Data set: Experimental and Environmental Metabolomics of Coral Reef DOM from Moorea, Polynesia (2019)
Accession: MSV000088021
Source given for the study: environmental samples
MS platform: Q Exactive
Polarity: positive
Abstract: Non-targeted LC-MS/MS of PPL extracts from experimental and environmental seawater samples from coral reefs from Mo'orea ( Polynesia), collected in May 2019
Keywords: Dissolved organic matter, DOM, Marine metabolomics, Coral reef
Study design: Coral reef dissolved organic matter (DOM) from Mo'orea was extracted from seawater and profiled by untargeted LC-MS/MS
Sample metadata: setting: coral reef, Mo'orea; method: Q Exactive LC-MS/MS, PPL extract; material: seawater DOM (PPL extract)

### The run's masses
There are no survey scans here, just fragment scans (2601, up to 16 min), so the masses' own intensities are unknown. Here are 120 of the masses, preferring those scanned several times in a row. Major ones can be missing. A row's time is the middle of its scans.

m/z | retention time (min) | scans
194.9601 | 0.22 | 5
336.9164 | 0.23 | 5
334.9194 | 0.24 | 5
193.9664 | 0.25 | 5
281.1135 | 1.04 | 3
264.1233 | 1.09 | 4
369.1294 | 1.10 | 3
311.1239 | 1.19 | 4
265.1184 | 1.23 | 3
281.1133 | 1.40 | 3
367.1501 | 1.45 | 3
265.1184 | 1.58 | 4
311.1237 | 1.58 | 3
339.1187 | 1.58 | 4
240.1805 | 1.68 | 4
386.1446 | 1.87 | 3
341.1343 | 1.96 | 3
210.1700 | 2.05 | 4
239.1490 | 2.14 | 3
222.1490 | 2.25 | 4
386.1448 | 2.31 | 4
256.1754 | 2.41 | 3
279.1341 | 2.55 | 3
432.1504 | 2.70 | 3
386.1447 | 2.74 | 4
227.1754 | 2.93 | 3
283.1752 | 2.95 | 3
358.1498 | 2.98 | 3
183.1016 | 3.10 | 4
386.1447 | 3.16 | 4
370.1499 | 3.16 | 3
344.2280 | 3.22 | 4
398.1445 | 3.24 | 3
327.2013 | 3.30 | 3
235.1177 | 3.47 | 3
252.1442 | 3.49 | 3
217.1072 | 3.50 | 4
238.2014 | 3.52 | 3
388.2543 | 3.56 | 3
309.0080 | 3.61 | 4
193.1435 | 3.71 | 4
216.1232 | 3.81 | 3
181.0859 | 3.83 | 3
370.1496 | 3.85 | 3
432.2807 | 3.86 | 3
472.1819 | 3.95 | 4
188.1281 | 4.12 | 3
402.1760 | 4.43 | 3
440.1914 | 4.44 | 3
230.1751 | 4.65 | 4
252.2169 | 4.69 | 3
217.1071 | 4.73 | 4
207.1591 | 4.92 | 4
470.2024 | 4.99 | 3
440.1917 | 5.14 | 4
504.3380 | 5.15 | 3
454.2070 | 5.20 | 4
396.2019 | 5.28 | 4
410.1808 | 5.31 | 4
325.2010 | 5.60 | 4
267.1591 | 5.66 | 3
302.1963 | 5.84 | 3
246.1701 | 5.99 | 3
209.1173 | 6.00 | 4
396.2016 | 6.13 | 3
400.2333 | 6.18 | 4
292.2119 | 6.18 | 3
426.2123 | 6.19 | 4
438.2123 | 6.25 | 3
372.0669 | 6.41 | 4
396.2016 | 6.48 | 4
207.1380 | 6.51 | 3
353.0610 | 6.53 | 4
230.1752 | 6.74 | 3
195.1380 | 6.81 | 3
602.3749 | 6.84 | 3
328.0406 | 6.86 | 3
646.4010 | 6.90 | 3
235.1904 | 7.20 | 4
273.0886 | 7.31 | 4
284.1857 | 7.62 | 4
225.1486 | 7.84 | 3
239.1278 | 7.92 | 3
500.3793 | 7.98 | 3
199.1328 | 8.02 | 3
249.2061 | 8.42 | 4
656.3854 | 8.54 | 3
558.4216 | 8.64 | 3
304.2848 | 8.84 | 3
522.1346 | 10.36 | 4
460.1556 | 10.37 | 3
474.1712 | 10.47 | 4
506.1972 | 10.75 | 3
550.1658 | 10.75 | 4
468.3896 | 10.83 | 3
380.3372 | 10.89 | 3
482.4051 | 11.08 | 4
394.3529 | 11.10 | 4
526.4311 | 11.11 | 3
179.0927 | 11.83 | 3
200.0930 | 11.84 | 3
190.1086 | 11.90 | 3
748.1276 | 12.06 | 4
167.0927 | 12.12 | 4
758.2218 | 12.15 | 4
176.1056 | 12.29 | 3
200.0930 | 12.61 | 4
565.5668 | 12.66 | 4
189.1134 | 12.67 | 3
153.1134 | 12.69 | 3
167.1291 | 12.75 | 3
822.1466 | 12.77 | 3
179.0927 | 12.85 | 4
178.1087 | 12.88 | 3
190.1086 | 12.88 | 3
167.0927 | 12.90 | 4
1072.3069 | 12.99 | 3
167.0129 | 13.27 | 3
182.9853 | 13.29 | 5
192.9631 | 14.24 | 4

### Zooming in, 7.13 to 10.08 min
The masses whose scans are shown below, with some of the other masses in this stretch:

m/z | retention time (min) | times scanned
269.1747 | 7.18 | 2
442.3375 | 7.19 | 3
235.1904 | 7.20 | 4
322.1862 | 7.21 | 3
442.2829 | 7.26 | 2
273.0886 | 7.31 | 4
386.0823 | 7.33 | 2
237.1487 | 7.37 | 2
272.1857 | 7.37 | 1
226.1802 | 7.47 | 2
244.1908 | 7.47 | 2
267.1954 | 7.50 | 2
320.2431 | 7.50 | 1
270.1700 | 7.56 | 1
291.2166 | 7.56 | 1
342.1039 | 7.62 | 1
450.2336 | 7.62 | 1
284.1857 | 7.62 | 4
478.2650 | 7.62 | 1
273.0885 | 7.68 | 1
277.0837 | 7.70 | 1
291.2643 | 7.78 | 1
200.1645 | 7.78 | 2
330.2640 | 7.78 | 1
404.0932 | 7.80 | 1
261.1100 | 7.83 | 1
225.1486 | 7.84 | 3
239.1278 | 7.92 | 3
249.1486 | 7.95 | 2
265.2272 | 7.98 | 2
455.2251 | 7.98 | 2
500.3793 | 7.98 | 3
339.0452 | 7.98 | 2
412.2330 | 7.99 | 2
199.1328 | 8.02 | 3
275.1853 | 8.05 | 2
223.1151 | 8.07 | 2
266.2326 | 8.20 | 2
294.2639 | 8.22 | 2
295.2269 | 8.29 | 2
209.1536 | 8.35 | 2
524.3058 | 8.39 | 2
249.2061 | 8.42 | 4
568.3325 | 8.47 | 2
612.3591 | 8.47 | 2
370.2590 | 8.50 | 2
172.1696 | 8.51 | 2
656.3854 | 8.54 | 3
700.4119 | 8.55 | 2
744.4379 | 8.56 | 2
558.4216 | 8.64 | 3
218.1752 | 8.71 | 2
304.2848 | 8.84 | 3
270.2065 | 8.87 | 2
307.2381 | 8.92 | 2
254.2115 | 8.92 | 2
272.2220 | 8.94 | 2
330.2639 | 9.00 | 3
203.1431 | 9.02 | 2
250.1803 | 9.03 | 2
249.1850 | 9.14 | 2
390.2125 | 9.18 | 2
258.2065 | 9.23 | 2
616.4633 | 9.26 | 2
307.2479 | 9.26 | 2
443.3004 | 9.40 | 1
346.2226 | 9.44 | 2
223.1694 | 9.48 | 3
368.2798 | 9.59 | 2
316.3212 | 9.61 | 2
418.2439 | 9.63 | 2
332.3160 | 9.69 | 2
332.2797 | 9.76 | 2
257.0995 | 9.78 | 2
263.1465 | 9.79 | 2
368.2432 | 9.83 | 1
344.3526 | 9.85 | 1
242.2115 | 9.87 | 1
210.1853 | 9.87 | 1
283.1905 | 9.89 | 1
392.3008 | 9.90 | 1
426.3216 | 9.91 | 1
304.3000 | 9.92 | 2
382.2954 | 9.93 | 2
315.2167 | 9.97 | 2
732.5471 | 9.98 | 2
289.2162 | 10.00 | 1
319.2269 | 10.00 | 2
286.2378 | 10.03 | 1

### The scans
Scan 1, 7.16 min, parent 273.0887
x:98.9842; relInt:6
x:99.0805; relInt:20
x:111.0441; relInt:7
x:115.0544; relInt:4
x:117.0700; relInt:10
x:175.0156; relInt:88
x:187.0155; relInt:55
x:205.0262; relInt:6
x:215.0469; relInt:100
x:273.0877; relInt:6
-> Tentative composition C12H18O5P+.
Peak assignments:
  98.9842: H4O4P+
  99.0805: C6H11O+
  111.0441: C6H7O2+
  115.0544: C9H7+
  117.0700: C9H9+
  175.0156: C6H8O4P+
  187.0155: C7H8O4P+
  205.0262: C7H10O5P+
  215.0469: C9H12O4P+
  273.0877: precursor

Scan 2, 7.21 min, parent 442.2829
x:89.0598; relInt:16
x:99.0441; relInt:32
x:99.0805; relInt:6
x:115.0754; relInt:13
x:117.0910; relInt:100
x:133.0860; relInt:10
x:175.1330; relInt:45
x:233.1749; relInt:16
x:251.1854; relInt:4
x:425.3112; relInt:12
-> Tentative composition C20H44NO7S+. Another ion of the same compound would help confirm this.
Peak assignments:
  89.0598: C4H9O2+
  99.0441: C5H7O2+
  99.0805: C6H11O+
  115.0754: C6H11O2+
  117.0910: C6H13O2+
  133.0860: C6H13O3+
  175.1330: C9H19O3+
  233.1749: C12H25O4+
  251.1854: C12H27O5+

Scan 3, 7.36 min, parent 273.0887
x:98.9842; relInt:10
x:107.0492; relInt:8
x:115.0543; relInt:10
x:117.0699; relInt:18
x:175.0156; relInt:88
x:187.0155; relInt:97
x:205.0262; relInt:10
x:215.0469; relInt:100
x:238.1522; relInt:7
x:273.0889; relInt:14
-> Tentative composition C12H18O5P+.
Peak assignments:
  98.9842: H4O4P+
  107.0492: C7H7O+
  115.0543: C9H7+
  117.0699: C9H9+
  175.0156: C6H8O4P+
  187.0155: C7H8O4P+
  205.0262: C7H10O5P+
  215.0469: C9H12O4P+
  273.0889: precursor

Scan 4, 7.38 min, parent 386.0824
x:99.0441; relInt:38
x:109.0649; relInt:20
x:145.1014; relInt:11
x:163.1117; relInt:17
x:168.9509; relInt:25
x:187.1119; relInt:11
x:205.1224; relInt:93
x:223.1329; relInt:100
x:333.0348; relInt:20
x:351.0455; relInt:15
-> Tentative formulas, best first: C10H22NNaO11P+, score 0.16. Losses from the precursor: H2O + NH3 to 351.0455. Small ions: 163.1117 C11H15O+, 145.1014 C11H13+, 109.0649 C7H9O+, 99.0441 C5H7O2+.

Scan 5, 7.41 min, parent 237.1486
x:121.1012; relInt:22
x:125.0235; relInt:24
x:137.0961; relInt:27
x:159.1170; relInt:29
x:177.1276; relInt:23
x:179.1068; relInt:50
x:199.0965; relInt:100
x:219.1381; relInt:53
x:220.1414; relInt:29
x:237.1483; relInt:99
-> Ion formula C14H21O3+; adduct and structure open.
Peak assignments:
  121.1012: C9H13+
  125.0235: C6H5O3+
  137.0961: C9H13O+
  159.1170: C12H15+
  177.1276: C12H17O+
  179.1068: C11H15O2+
  219.1381: C14H19O2+
  237.1483: precursor

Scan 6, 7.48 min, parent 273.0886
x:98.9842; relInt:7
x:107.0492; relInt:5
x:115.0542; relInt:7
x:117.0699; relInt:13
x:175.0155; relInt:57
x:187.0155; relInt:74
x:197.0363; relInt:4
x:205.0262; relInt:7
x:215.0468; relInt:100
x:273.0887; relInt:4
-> Tentative composition C12H18O5P+.
Peak assignments:
  98.9842: H4O4P+
  107.0492: C7H7O+
  115.0542: C9H7+
  117.0699: C9H9+
  175.0155: C6H8O4P+
  187.0155: C7H8O4P+
  205.0262: C7H10O5P+
  215.0468: C9H12O4P+
  273.0887: precursor

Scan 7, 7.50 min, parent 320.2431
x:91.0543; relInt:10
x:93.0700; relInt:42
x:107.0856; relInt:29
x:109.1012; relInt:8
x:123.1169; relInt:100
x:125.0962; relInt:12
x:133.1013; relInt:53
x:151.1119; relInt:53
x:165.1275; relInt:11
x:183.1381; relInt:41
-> Ion C16H34NO5+, likely [M+NH4]+ of C16H30O5; structure open.
Peak assignments:
  91.0543: C7H7+
  93.0700: C7H9+
  107.0856: C8H11+
  109.1012: C8H13+
  123.1169: C9H15+
  125.0962: C8H13O+
  133.1013: C10H13+
  151.1119: C10H15O+
  165.1275: C11H17O+

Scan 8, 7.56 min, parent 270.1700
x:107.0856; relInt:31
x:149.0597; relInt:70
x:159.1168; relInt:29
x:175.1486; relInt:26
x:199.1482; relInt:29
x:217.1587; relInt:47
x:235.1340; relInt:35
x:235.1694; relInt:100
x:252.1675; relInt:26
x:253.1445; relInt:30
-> Tentative composition C14H24NO4+.
Peak assignments:
  107.0856: C8H11+
  159.1168: C12H15+
  175.1486: C13H19+
  253.1445: C14H21O4+

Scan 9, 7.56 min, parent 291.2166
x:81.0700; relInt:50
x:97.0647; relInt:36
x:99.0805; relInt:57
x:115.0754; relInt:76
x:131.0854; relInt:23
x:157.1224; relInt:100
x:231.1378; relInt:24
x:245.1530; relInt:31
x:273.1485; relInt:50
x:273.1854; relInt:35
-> Ion C15H31O5+, likely [M+H]+ of C15H30O5; structure open.
Peak assignments:
  81.0700: C6H9+
  97.0647: C6H9O+
  99.0805: C6H11O+
  115.0754: C6H11O2+
  131.0854: C10H11+
  157.1224: C9H17O2+

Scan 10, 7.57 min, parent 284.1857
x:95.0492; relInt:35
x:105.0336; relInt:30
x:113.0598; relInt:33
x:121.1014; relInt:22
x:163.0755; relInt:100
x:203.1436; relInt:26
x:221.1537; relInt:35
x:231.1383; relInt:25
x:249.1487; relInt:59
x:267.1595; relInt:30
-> Ion C15H26NO4+, likely [M+NH4]+ of C15H22O4; structure open.
Peak assignments:
  95.0492: C6H7O+
  105.0336: C7H5O+
  113.0598: C6H9O2+
  121.1014: C9H13+
  203.1436: C14H19O+
  221.1537: C14H21O2+
  231.1383: C15H19O2+
  249.1487: C15H21O3+
  267.1595: C15H23O4+

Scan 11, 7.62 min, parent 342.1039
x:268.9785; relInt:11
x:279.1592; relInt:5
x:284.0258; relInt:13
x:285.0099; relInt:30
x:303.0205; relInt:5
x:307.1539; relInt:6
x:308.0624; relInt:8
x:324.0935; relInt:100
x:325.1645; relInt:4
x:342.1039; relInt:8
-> Tentative formulas, best first: C12H24NO6S2+, score 0.48. Losses from the precursor: H2O to 324.0935.

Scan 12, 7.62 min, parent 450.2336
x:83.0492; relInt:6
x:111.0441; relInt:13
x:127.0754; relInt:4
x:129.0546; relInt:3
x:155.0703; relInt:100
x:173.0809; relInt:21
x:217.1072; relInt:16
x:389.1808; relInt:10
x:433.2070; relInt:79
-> [M+NH4]+ of C20H32O10, probably 1,4,7,14,17,20-hexaoxacyclohexacosane-8,13,21,26-tetrone, O=C1CCCCC(=O)OCCOCCOC(=O)CCCCC(=O)OCCOCCO1. Likely class: Carboxylic acids and derivatives.
Peak assignments:
  83.0492: C5H7O+
  111.0441: C6H7O2+
  155.0703: C8H11O3+
  173.0809: C8H13O4+
  217.1072: C10H17O5+
  389.1808: C18H29O9+
  433.2070: C20H33O10+
Structure candidates for C20H32O10 [M+NH4]+, most likely first:
  1,4,7,14,17,20-hexaoxacyclohexacosane-8,13,21,26-tetrone, O=C1CCCCC(=O)OCCOCCOC(=O)CCCCC(=O)OCCOCCO1: 0.73
  something else: 0.27

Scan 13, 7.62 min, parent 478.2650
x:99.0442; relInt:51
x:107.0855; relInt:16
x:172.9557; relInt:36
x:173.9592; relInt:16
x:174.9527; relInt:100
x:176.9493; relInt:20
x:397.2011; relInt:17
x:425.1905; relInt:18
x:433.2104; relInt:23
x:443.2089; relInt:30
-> Ion C22H40NO10+, likely [M+NH4]+ of C22H36O10; structure open.

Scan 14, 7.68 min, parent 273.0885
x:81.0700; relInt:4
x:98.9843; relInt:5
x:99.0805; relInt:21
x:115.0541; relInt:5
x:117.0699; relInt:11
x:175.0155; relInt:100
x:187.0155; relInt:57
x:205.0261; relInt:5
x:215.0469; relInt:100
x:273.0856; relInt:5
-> Tentative composition C12H18O5P+.
Peak assignments:
  81.0700: C6H9+
  98.9843: H4O4P+
  99.0805: C6H11O+
  115.0541: C9H7+
  117.0699: C9H9+
  175.0155: C6H8O4P+
  187.0155: C7H8O4P+
  205.0261: C7H10O5P+
  215.0469: C9H12O4P+
  273.0856: precursor

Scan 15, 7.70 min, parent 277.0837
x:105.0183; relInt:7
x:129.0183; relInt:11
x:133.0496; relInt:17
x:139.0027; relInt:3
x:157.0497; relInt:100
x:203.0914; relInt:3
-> Tentative composition C13H18KO4+. Another ion of the same compound would help confirm this.
Peak assignments:
  105.0183: C3H5O4+
  129.0183: C5H5O4+
  133.0496: C5H9O4+
  157.0497: C7H9O4+

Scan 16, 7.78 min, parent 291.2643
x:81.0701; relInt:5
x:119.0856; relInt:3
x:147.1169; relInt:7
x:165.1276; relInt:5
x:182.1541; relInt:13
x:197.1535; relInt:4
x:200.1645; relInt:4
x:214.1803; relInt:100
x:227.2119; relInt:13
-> Tentative formulas, best first: C15H35N2O3+, score 0.09. Small ions: 81.0701 C6H9+.

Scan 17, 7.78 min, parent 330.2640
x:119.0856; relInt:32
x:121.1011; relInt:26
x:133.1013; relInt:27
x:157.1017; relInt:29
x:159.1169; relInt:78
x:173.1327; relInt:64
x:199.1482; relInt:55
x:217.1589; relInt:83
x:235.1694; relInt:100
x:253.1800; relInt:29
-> Ion C18H36NO4+, likely [M+NH4]+ of C18H32O4; structure open.
Peak assignments:
  119.0856: C9H11+
  121.1011: C9H13+
  133.1013: C10H13+
  157.1017: C12H13+
  159.1169: C12H15+
  173.1327: C13H17+
  199.1482: C15H19+
  217.1589: C15H21O+
  235.1694: C15H23O2+
  253.1800: C15H25O3+

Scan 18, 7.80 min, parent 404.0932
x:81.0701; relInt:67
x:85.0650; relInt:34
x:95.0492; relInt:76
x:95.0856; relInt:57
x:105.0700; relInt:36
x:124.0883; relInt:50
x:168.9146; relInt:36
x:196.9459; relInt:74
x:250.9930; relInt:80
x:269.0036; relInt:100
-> Small ions: 105.0700 C8H9+, 95.0856 C7H11+, 95.0492 C6H7O+, 85.0650 C5H9O+, 81.0701 C6H9+.

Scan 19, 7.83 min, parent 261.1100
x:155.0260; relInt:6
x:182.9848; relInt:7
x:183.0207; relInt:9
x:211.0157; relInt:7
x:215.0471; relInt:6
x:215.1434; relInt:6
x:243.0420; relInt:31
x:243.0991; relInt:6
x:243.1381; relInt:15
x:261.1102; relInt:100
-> Ion C13H18NaO4+, likely [M+Na]+ of C13H18O4; structure open.

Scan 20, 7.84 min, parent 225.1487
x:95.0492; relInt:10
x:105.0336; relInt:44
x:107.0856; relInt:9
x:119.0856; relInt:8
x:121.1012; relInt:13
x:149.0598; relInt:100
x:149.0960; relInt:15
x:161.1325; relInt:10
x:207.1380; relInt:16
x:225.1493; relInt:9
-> Ion C13H21O3+, likely [M+H]+ of C13H20O3; structure open.

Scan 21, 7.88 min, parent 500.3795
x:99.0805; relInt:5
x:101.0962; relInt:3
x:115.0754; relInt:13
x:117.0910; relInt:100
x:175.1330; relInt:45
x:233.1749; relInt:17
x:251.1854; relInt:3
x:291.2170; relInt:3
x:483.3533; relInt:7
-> [M+NH4]+ of C24H50O9, probably PPG (8), CC(O)COC(C)COC(C)COC(C)COC(C)COC(C)COC(C)COC(C)CO.
Peak assignments:
  99.0805: C6H11O+
  115.0754: C6H11O2+
  117.0910: C6H13O2+
  175.1330: C9H19O3+
  233.1749: C12H25O4+
  483.3533: C24H51O9+
Structure candidates for C24H50O9 [M+NH4]+, most likely first:
  PPG (8), CC(O)COC(C)COC(C)COC(C)COC(C)COC(C)COC(C)COC(C)CO: 0.77
  OCCCOCCCOCCCOCCCOCCCOCCCOCCCOCCCO: 0.05
  CC(O)COC(C)COC(C)COC(C)COCC(C)OCC(C)OCC(C)OCC(C)O: 0.04
  something else: 0.14

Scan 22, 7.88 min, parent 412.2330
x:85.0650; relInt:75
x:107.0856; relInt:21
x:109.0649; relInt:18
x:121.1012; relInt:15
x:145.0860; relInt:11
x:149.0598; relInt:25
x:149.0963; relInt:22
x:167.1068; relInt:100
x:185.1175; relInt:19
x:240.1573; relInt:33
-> Ion C21H34NO7+, likely [M+NH4]+ of C21H30O7; structure open.
Peak assignments:
  85.0650: C5H9O+
  107.0856: C8H11+
  109.0649: C7H9O+
  121.1012: C9H13+
  145.0860: C7H13O3+
  149.0598: C9H9O2+
  149.0963: C10H13O+
  167.1068: C10H15O2+
  185.1175: C10H17O3+

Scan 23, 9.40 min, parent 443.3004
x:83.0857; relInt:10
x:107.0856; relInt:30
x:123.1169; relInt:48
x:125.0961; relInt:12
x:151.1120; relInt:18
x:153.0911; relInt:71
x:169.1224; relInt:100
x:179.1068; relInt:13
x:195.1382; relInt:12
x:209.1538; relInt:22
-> Ion C24H43O7+, likely [M+H]+ of C24H42O7; structure open.
Peak assignments:
  83.0857: C6H11+
  107.0856: C8H11+
  123.1169: C9H15+
  125.0961: C8H13O+
  151.1120: C10H15O+
  153.0911: C9H13O2+
  169.1224: C10H17O2+
  179.1068: C11H15O2+
  195.1382: C12H19O2+
  209.1538: C13H21O2+

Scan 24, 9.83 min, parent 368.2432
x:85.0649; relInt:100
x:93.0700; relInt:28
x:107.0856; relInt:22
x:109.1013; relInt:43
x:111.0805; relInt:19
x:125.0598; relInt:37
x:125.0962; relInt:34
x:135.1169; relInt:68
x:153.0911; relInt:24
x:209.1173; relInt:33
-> Ion C20H34NO5+, likely [M+NH4]+ of C20H30O5; structure open.
Peak assignments:
  85.0649: C5H9O+
  93.0700: C7H9+
  107.0856: C8H11+
  109.1013: C8H13+
  111.0805: C7H11O+
  125.0598: C7H9O2+
  125.0962: C8H13O+
  135.1169: C10H15+
  153.0911: C9H13O2+
  209.1173: C12H17O3+

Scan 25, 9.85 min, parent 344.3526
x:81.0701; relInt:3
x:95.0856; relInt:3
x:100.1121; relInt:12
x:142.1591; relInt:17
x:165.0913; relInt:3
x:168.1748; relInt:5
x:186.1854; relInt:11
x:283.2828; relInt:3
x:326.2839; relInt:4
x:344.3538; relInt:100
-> C21H46NO2+ fits the precursor's mass; [M+H]+ of C21H45NO2. Structure not assigned.
Peak assignments:
  81.0701: C6H9+
  95.0856: C7H11+
  100.1121: C6H14N+
  142.1591: C9H20N+
  168.1748: C11H22N+
  186.1854: C11H24NO+
  344.3538: precursor

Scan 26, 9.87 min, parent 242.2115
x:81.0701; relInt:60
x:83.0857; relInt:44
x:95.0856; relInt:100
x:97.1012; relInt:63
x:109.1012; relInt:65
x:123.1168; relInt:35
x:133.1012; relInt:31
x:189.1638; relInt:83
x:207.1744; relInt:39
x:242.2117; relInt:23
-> Ion formula C14H28NO2+; adduct and structure open.
Peak assignments:
  81.0701: C6H9+
  83.0857: C6H11+
  95.0856: C7H11+
  97.1012: C7H13+
  109.1012: C8H13+
  123.1168: C9H15+
  133.1012: C10H13+
  189.1638: C14H21+
  207.1744: C14H23O+
  242.2117: precursor

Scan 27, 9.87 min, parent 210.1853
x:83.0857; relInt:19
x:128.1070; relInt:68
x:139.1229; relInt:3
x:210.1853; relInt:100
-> Ion C13H24NO+, likely [M+H]+ of C13H23NO; structure open.
Peak assignments:
  83.0857: C6H11+
  128.1070: C7H14NO+
  210.1853: precursor

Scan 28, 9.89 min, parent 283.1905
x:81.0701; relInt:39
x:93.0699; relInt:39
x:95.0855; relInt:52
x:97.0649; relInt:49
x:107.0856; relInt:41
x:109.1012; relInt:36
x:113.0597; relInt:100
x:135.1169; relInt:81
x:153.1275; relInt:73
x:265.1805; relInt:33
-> Ion formula C16H27O4+; adduct and structure open.
Peak assignments:
  81.0701: C6H9+
  93.0699: C7H9+
  95.0855: C7H11+
  97.0649: C6H9O+
  107.0856: C8H11+
  109.1012: C8H13+
  113.0597: C6H9O2+
  135.1169: C10H15+
  153.1275: C10H17O+
  265.1805: C16H25O3+

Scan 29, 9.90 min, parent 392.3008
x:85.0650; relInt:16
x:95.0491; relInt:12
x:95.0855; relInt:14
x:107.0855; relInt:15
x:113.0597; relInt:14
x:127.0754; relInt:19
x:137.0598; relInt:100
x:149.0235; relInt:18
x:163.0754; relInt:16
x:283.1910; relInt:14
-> Tentative composition C20H42NO6+.
Peak assignments:
  85.0650: C5H9O+
  95.0491: C6H7O+
  95.0855: C7H11+
  107.0855: C8H11+
  113.0597: C6H9O2+
  127.0754: C7H11O2+
  137.0598: C8H9O2+
  163.0754: C10H11O2+

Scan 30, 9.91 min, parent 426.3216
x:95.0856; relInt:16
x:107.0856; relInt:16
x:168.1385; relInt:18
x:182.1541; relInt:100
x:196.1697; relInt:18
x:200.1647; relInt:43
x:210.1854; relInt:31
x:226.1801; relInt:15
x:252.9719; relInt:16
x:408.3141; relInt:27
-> Ion formula C24H44NO5+; adduct and structure open.
Peak assignments:
  95.0856: C7H11+
  107.0856: C8H11+
  168.1385: C10H18NO+
  182.1541: C11H20NO+
  196.1697: C12H22NO+
  200.1647: C11H22NO2+
  210.1854: C13H24NO+
  226.1801: C13H24NO2+

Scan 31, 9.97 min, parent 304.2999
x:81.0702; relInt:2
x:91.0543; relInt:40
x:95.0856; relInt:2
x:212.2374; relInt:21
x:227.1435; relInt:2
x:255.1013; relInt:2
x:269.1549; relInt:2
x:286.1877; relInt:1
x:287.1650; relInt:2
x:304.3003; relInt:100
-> Benzododecinium, CCCCCCCCCCCC[N+](C)(C)Cc1ccccc1 or a close isomer (C21H38N, [M]+).
Peak assignments:
  81.0702: C6H9+
  91.0543: C7H7+
  95.0856: C7H11+
  212.2374: C14H30N+
  304.3003: precursor

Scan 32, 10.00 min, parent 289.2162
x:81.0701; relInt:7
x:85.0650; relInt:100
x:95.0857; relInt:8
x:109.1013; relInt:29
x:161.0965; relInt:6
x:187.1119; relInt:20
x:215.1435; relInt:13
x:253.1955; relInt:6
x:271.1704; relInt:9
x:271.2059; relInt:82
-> Ion formula C19H29O2+; adduct and structure open.
Peak assignments:
  81.0701: C6H9+
  85.0650: C5H9O+
  95.0857: C7H11+
  109.1013: C8H13+
  161.0965: C11H13O+
  187.1119: C13H15O+
  215.1435: C15H19O+
  253.1955: C19H25+
  271.2059: C19H27O+

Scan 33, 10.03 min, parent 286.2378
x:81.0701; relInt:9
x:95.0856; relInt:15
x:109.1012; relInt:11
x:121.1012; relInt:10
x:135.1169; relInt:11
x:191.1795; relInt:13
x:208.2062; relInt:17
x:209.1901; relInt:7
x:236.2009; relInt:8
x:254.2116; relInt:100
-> Ion formula C16H32NO3+; adduct and structure open.
Peak assignments:
  81.0701: C6H9+
  95.0856: C7H11+
  109.1012: C8H13+
  121.1012: C9H13+
  135.1169: C10H15+
  191.1795: C14H23+
  208.2062: C14H26N+
  209.1901: C14H25O+
  236.2009: C15H26NO+
  254.2116: C15H28NO2+

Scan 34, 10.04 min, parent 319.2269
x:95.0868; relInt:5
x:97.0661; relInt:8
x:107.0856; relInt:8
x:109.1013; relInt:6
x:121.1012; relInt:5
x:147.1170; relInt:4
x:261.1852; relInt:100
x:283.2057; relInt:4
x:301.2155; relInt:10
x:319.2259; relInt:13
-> Ion formula C20H31O3+; adduct and structure open.
Peak assignments:
  107.0856: C8H11+
  109.1013: C8H13+
  121.1012: C9H13+
  147.1170: C11H15+
  261.1852: C17H25O2+
  283.2057: C20H27O+
  301.2155: C20H29O2+
  319.2259: precursor

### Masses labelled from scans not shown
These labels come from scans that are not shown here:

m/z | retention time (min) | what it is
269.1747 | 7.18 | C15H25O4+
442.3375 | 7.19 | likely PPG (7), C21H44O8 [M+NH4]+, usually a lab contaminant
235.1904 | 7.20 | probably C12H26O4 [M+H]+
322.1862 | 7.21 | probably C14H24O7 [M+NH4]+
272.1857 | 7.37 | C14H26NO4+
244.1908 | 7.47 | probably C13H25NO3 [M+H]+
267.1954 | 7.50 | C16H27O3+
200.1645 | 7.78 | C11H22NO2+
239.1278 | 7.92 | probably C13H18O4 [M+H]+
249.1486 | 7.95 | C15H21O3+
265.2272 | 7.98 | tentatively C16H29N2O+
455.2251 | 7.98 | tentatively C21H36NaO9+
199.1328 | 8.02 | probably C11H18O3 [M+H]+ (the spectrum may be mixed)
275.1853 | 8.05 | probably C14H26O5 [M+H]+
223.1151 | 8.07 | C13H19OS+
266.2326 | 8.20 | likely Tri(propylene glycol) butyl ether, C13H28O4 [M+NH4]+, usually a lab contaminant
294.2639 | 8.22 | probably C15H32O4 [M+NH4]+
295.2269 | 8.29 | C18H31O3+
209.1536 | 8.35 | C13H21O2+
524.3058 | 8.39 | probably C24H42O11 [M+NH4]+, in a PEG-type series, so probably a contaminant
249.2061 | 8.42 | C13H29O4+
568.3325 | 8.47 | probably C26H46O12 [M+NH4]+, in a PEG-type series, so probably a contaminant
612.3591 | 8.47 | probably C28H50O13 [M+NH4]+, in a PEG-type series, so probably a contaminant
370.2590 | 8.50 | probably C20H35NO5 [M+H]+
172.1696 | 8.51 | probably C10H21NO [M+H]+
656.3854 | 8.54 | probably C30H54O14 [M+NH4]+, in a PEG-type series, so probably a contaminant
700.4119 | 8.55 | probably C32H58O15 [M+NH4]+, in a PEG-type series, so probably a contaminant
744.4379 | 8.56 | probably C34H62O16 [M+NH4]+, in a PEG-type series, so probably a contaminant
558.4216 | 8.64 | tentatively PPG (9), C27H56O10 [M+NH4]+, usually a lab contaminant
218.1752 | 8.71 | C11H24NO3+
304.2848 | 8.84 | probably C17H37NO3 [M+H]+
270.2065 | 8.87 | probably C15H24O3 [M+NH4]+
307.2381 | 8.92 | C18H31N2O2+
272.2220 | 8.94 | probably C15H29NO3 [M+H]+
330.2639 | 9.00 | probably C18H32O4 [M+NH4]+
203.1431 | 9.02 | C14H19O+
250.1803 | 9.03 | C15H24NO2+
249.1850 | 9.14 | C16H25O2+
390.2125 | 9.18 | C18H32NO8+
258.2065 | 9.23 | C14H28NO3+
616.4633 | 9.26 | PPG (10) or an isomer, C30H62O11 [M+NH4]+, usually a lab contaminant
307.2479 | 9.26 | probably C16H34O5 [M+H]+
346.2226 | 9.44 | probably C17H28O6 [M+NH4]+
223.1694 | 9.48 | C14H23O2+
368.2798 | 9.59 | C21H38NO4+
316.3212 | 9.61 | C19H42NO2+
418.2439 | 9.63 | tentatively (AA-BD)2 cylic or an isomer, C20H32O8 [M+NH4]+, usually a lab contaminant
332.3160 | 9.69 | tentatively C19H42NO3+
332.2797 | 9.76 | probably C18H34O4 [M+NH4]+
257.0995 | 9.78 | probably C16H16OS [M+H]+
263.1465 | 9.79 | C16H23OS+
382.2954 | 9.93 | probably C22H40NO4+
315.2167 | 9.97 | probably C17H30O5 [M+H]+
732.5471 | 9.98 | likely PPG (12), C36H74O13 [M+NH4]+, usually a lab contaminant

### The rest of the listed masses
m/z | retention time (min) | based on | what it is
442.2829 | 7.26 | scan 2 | tentatively C20H44NO7S+
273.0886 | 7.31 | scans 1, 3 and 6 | tentatively C12H18O5P+
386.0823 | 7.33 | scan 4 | unlabelled
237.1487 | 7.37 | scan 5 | C14H21O3+
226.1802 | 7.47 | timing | probably [M+H-H2O]+ of the molecule that gives 244.1908 (C13H25NO3)
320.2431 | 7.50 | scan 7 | probably C16H30O5 [M+NH4]+
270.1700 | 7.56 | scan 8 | tentatively C14H24NO4+
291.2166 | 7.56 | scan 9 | probably C15H30O5 [M+H]+
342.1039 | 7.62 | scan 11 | unlabelled
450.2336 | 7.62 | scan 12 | likely 1,4,7,14,17,20-hexaoxacyclohexacosane-8,13,21,26-tetrone, C20H32O10 [M+NH4]+, usually a lab contaminant
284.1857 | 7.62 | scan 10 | probably C15H22O4 [M+NH4]+
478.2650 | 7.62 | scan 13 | probably C22H36O10 [M+NH4]+
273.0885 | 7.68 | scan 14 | tentatively C12H18O5P+
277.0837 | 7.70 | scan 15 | tentatively C13H18KO4+
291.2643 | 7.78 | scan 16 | unlabelled
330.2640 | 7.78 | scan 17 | probably C18H32O4 [M+NH4]+
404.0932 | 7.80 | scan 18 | unlabelled
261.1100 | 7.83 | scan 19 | probably C13H18O4 [M+Na]+
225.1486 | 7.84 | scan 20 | probably C13H20O3 [M+H]+
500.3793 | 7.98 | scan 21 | likely PPG (8), C24H50O9 [M+NH4]+, usually a lab contaminant
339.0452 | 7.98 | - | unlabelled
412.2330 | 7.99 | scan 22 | probably C21H30O7 [M+NH4]+
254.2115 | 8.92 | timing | probably [M+H-H2O]+ of the molecule that gives 272.2220 (C15H29NO3)
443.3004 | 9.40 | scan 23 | probably C24H42O7 [M+H]+
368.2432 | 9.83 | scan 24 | probably C20H30O5 [M+NH4]+
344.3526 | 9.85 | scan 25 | probably C21H45NO2 [M+H]+
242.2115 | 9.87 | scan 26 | C14H28NO2+
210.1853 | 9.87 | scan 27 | probably C13H23NO [M+H]+
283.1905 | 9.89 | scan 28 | C16H27O4+
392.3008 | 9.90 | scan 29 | tentatively C20H42NO6+
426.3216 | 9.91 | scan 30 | C24H44NO5+
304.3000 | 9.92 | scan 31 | Benzododecinium or an isomer, C21H38N [M]+, usually a lab contaminant
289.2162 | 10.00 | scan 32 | C19H29O2+
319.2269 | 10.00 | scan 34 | C20H31O3+
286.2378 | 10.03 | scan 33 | C16H32NO3+

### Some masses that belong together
- At 7.47 min, 2 masses probably come from one molecule, C13H25NO3: 244.1908 [M+H]+ and 226.1802 [M+H-H2O]+.
- At 8.94 min, 2 masses probably come from one molecule, C15H29NO3: 272.2220 [M+H]+ and 254.2115 [M+H-H2O]+.